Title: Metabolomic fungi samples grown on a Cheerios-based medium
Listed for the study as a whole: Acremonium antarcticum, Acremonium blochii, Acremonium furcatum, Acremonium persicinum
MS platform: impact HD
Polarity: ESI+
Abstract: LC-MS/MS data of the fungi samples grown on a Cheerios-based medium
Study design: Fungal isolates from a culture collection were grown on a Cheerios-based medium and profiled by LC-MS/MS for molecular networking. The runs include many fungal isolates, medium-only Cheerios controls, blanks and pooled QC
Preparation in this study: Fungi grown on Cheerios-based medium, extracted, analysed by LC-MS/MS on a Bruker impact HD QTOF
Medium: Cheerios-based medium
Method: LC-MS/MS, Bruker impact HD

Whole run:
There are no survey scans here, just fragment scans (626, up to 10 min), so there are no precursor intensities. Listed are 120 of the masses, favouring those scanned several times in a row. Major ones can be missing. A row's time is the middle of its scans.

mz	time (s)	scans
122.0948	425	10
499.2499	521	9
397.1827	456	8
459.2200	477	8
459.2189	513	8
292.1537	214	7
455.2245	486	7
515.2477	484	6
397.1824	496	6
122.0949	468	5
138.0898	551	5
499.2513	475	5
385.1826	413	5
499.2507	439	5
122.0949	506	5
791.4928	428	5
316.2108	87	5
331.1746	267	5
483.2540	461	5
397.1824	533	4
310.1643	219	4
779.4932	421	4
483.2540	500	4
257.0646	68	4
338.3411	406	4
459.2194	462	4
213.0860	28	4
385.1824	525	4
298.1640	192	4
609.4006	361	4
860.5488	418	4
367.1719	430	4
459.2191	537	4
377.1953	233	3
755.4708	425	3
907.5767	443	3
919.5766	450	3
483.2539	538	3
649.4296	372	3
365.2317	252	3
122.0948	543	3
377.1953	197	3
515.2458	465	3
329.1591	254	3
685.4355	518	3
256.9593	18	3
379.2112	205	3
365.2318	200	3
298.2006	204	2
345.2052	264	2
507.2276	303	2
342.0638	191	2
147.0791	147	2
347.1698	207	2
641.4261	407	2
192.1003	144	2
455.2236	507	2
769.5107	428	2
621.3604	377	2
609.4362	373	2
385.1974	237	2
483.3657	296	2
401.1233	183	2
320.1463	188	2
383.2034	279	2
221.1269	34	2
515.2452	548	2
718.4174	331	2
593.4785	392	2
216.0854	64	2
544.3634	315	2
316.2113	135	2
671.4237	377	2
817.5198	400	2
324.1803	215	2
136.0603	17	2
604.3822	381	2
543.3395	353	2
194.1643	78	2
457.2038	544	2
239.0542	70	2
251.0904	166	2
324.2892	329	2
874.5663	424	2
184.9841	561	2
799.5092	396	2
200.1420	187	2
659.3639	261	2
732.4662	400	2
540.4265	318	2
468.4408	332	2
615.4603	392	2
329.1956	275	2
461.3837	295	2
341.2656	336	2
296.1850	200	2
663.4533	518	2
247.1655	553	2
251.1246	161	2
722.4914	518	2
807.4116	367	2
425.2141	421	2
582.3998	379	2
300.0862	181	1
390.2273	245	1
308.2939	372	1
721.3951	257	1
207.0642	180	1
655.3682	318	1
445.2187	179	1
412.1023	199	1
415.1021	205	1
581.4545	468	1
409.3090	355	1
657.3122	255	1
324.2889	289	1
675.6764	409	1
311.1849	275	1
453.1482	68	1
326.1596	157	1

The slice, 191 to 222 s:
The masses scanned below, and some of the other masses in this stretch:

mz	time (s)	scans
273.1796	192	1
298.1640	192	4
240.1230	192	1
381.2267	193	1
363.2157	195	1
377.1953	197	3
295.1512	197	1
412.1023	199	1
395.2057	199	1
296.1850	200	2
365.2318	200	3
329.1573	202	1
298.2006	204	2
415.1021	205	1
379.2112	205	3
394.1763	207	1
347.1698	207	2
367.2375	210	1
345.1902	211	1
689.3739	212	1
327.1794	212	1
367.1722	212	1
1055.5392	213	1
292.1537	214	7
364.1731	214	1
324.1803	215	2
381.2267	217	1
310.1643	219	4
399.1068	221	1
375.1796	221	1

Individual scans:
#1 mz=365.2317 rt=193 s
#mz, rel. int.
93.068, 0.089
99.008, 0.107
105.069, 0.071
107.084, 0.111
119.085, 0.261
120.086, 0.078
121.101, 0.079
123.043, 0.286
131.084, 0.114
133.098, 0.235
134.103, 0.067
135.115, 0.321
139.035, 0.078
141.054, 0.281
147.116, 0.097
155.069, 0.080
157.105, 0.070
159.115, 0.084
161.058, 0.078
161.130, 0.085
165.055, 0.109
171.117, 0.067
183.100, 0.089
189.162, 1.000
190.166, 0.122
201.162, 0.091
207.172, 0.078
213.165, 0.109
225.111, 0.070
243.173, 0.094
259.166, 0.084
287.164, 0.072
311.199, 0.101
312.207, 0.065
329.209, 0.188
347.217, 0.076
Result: Ion C21H33O5+, likely [M+H]+ of C21H32O5; structure open. Likely class: Naphthopyrans.
Chance of each structure for C21H32O5 [M+H]+:
21% Talarolutin B, CC1CC(=O)C2=C(O1)OC1(C)CCC3C(C)(C)C(O)CC(O)C3(C)C1C2
20% CC1CC(=O)C2=C(O1)OC1(C)C(O)CC3C(C)(C)C(O)CCC3(C)C1C2
59% none of these

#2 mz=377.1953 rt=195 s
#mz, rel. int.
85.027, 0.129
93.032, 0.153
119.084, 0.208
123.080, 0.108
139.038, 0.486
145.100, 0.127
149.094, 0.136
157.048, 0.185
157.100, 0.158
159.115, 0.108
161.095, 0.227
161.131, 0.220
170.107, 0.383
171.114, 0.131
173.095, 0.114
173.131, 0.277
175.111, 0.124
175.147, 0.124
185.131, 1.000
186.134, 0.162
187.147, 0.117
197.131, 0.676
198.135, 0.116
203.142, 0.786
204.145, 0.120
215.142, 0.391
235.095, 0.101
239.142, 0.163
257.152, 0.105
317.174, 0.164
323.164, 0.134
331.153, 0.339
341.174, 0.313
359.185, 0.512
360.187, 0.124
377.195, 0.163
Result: Ion C21H29O6+, likely [M+H]+ of C21H28O6; structure open. Likely class: Naphthopyrans.

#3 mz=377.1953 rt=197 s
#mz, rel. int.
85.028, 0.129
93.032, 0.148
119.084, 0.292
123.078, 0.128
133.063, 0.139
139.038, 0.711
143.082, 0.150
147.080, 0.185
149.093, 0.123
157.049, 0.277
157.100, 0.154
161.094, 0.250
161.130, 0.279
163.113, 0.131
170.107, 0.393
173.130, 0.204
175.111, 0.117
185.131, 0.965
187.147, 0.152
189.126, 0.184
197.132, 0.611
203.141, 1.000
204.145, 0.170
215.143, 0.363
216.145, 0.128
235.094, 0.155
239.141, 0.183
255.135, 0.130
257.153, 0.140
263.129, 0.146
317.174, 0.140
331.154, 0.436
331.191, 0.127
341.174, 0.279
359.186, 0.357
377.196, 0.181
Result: Ion C21H29O6+, likely [M+H]+ of C21H28O6; structure open. Likely class: Naphthopyrans.

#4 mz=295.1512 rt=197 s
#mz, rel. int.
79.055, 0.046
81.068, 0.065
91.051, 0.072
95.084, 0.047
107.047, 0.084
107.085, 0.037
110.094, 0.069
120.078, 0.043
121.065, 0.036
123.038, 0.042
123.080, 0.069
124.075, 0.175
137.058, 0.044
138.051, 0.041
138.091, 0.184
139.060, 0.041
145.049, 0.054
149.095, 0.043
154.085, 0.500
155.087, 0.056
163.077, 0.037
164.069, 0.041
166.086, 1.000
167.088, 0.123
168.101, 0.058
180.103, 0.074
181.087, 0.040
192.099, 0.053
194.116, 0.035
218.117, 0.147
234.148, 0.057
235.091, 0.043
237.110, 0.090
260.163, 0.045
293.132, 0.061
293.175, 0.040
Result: Tentative composition C14H24NaO5+. This ion alone may not settle the call. Some main peaks are unassigned, so the spectrum may be mixed.

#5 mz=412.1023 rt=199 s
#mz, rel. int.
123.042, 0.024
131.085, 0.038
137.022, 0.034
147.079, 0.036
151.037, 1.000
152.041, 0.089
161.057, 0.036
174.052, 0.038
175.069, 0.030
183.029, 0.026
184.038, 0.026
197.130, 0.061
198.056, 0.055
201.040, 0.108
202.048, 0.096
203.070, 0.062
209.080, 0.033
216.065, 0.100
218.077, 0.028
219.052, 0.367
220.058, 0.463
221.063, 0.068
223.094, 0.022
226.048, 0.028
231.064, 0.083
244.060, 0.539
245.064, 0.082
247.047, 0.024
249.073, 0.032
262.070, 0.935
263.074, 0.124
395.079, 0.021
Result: Tentative composition C21H18NO8+.

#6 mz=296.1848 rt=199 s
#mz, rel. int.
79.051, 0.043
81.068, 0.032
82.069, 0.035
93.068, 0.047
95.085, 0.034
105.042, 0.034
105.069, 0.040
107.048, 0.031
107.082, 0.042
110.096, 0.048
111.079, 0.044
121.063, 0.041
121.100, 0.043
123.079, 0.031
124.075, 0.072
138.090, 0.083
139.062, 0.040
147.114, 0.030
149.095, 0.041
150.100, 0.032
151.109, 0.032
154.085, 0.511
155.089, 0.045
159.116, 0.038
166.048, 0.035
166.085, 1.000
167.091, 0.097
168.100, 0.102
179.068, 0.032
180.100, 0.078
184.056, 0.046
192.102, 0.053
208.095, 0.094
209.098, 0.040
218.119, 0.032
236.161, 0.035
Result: Assigned product ions: 168.100 C9H14NO2+, 166.085 C9H12NO2+, 154.085 C8H12NO2+. Ion formula C16H26NO4+; adduct and structure open.

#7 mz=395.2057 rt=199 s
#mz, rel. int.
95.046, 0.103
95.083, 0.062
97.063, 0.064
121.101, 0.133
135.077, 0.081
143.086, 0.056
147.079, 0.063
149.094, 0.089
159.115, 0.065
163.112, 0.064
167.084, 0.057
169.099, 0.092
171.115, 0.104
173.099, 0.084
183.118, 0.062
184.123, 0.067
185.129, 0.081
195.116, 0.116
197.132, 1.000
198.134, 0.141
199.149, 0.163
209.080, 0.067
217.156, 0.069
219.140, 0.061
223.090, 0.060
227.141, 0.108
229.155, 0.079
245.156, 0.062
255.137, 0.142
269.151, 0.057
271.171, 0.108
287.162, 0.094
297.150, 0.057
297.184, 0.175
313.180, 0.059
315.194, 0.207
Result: Fragment formulas: 315.194 C20H27O3+, 197.132 C15H17+. Ion C21H31O7+, likely [M+H]+ of C21H30O7; structure open.

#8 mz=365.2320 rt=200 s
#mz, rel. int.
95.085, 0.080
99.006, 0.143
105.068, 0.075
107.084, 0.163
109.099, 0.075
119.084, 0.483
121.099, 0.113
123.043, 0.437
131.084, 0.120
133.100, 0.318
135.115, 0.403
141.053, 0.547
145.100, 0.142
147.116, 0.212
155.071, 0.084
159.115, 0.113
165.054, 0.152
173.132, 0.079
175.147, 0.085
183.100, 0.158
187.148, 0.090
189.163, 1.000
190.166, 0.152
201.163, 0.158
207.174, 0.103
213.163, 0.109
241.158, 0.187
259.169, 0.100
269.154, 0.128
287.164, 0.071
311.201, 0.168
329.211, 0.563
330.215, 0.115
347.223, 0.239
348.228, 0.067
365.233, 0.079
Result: Fragments: 189.163 C14H21+, 141.053 C7H9O3+, 119.084 C9H11+. Ion C21H33O5+, likely [M+H]+ of C21H32O5; structure open. Likely class: Naphthopyrans.
Chance of each structure for C21H32O5 [M+H]+:
22% Talarolutin B, CC1CC(=O)C2=C(O1)OC1(C)CCC3C(C)(C)C(O)CC(O)C3(C)C1C2
20% CC1CC(=O)C2=C(O1)OC1(C)C(O)CC3C(C)(C)C(O)CCC3(C)C1C2
58% none of these

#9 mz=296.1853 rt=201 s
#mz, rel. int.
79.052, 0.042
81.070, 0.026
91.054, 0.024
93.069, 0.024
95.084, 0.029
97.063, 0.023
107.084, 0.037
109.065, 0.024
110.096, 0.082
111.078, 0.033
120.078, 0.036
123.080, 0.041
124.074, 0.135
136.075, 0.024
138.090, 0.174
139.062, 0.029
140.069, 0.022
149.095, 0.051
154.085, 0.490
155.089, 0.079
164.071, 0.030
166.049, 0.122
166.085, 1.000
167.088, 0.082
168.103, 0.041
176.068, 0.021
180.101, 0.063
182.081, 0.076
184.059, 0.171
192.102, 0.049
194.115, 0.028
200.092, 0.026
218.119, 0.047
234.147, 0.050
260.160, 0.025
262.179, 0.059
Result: Fragment formulas: 166.085 C9H12NO2+, 154.085 C8H12NO2+. Ion formula C16H26NO4+; adduct and structure open.

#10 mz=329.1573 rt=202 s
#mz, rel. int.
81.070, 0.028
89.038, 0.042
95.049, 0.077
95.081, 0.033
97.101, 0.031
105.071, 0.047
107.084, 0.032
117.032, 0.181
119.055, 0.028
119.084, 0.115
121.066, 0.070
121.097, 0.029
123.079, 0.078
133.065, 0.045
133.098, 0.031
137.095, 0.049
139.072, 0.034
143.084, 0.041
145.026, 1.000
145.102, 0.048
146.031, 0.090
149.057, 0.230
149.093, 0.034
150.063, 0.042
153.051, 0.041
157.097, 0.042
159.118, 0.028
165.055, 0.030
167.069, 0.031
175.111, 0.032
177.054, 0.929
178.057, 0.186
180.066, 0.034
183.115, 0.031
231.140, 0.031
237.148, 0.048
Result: Tentative composition C16H25O7+. This scan alone may not settle the call.

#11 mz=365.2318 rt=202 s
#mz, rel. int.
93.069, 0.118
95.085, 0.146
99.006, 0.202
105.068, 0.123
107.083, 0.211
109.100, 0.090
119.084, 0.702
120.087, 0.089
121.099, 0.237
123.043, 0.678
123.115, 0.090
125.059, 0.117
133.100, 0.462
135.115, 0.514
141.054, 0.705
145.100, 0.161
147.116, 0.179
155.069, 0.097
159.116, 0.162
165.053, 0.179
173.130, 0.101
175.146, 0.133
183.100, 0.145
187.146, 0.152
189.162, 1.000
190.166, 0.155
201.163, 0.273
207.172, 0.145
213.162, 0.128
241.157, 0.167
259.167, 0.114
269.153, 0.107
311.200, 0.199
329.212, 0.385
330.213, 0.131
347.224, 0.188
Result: Peaks explained: 189.162 C14H21+, 141.054 C7H9O3+, 119.084 C9H11+. Ion C21H33O5+, likely [M+H]+ of C21H32O5; structure open. Likely class: Naphthopyrans.
Chance of each structure for C21H32O5 [M+H]+:
22% Talarolutin B, CC1CC(=O)C2=C(O1)OC1(C)CCC3C(C)(C)C(O)CC(O)C3(C)C1C2
20% CC1CC(=O)C2=C(O1)OC1(C)C(O)CC3C(C)(C)C(O)CCC3(C)C1C2
58% none of these

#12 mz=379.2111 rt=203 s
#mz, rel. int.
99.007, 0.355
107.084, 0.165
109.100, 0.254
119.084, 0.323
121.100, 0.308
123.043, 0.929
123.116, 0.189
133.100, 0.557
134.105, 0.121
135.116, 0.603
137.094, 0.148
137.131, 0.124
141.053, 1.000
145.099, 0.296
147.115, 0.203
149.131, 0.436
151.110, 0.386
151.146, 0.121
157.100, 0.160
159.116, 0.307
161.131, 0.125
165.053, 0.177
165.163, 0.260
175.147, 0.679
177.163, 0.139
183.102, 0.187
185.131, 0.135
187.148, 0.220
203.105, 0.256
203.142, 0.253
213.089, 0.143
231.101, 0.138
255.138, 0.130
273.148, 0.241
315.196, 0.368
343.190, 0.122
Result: Ion C21H31O6+, likely [M+H]+ of C21H30O6; structure open.
Chance of each structure for C21H30O6 [M+H]+:
9% C=CC1(C)C(C(C)(C)C(=O)O)CC(O)C2(C)OC3=C(CC12)C(=O)CC(C)O3
8% C=CC1(C)C2CC3=C(OC(C)CC3=O)OC2(C)CCC1(O)C(C)(C)C(=O)O
83% none of these

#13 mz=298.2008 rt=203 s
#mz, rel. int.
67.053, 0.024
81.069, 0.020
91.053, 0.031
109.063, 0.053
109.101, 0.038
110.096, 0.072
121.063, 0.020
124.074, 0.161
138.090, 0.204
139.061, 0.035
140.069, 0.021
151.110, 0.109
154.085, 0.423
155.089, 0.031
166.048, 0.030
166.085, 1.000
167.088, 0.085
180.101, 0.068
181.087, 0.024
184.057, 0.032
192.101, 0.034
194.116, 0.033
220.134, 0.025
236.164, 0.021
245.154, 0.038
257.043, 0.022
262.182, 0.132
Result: Ion formula C16H28NO4+; adduct and structure open.

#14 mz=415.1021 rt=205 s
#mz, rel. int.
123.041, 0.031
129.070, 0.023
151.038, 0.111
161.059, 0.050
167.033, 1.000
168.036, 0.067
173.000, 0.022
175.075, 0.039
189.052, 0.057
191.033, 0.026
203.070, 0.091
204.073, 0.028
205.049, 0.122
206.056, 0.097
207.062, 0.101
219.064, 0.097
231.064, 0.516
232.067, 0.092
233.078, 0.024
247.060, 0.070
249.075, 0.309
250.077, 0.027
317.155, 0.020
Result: Ion formula C21H19O9+; adduct and structure open.

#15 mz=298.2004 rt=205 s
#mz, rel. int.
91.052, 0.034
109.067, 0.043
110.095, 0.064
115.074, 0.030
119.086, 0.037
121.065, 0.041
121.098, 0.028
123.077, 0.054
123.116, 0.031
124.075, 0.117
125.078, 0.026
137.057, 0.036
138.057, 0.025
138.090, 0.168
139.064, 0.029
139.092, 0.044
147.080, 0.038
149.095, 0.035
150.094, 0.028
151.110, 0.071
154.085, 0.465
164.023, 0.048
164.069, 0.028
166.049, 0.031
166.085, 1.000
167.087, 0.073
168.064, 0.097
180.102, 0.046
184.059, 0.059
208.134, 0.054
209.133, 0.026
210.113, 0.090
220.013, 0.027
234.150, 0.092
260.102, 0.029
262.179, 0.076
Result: Fragments: 166.085 C9H12NO2+, 154.085 C8H12NO2+. Ion formula C16H28NO4+; adduct and structure open.

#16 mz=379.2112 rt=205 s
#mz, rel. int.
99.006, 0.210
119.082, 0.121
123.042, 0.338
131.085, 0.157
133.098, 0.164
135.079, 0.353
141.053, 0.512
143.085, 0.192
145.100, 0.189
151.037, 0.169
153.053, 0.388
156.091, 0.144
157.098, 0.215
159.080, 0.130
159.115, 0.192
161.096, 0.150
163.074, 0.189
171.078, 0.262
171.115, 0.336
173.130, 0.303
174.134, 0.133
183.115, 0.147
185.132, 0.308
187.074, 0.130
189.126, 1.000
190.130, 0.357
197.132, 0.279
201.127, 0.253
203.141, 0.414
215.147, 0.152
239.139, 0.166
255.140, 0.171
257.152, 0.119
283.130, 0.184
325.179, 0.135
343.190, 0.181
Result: Ion C21H31O6+, likely [M+H]+ of C21H30O6; structure open.
Chance of each structure for C21H30O6 [M+H]+:
7% CC1CC(=O)C2=C(O1)OC1(C)CCC3(O)C(C)(C)C4OC4C(O)C3(C)C1C2
4% C=CC1(C)C2CC3=C(OC(C)CC3=O)OC2(C)CCC1(O)C(C)(C)C(=O)O
4% CC1CC(=O)C2=C(O1)OC1(C)C(O)CC3C(C)(C)C(O)CC(=O)C3(C)C1C2
85% none of these

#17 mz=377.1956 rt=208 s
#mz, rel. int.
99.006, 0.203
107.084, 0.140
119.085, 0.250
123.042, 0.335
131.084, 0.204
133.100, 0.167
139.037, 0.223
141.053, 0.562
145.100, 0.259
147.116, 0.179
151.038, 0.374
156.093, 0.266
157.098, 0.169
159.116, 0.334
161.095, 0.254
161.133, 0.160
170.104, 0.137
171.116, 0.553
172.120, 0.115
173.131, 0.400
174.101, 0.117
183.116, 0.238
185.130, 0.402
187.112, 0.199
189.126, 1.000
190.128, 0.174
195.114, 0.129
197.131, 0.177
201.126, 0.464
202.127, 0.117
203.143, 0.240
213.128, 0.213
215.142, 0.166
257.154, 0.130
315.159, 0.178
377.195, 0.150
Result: Precursor loses C6H10O5 to 215.142, C6H12O6 to 197.131. Tentatively CC1CC2=C(CC3C(C)(CCC4(O)C(C)(C)C5OC5C(=O)C34C)O2)C(=O)O1 (C21H28O6, [M+H]+). Likely class: Naphthopyrans.
Chance of each structure for C21H28O6 [M+H]+:
55% CC1CC2=C(CC3C(C)(CCC4(O)C(C)(C)C5OC5C(=O)C34C)O2)C(=O)O1
11% Talarolutin C, CC1CC(=O)C2=C(O1)OC1(C)CCC3(O)C(C)(C)C4OC4C(=O)C3(C)C1C2
6% CC1CC(=O)C2=C(O1)OC1(C)CCC3C(C)(CO)C4OC4C(=O)C3(C)C1C2
28% none of these

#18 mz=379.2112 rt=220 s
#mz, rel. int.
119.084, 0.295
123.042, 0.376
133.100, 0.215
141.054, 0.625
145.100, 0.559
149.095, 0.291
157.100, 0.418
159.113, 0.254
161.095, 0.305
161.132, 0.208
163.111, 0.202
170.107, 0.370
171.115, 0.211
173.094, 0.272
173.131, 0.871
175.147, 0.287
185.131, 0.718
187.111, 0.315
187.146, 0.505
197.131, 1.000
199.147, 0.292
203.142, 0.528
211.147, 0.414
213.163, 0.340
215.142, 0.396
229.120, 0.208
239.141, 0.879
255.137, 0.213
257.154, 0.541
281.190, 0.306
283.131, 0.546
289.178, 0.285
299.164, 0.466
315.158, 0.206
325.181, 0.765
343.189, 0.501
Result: Precursor loses 2 H2O to 343.189, C6H12O6 to 199.147. Peaks explained: 197.131 C15H17+, 173.131 C13H17+. Ion C21H31O6+, likely [M+H]+ of C21H30O6; structure open.

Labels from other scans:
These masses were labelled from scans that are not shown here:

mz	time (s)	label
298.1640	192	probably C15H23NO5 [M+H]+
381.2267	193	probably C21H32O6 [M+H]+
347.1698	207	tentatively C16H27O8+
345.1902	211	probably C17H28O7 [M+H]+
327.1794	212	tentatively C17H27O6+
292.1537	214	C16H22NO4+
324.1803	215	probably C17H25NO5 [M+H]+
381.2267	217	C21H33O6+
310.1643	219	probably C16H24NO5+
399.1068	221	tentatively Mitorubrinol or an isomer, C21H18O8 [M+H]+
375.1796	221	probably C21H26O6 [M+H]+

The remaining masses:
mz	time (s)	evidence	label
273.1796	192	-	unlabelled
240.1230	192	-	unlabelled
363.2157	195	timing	probably [M+H-H2O]+ of the molecule that gives 381.2267 (C21H32O6)
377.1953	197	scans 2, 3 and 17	tentatively CC1CC2=C(CC3C(C)(CCC4(O)C(C)(C)C5OC5C(=O)C34C)O2)C(=O)O1, C21H28O6 [M+H]+
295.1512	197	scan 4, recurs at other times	tentatively C14H24NaO5+ (the spectrum may be mixed) (perhaps background, or a peak's tail)
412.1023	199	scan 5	tentatively C21H18NO8+
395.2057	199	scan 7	probably C21H30O7 [M+H]+
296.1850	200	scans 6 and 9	C16H26NO4+
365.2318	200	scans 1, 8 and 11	probably C21H32O5 [M+H]+
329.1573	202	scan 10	tentatively C16H25O7+
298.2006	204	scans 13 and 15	C16H28NO4+
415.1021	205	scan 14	C21H19O9+
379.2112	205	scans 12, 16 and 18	probably C21H30O6 [M+H]+
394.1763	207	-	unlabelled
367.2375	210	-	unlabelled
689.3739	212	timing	probably [2M+H]+ of the molecule that gives 345.1902 (C17H28O7)
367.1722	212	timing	probably [M+Na]+ of the molecule that gives 345.1902 (C17H28O7)
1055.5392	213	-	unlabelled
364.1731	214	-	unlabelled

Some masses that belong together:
- At 193 s, 2 masses probably come from one molecule, C21H32O6: 381.2267 [M+H]+ and 363.2157 [M+H-H2O]+.
- At 211 s, 3 masses probably come from one molecule, C17H28O7: 345.1902 [M+H]+, 367.1722 [M+Na]+ and 689.3739 [2M+H]+.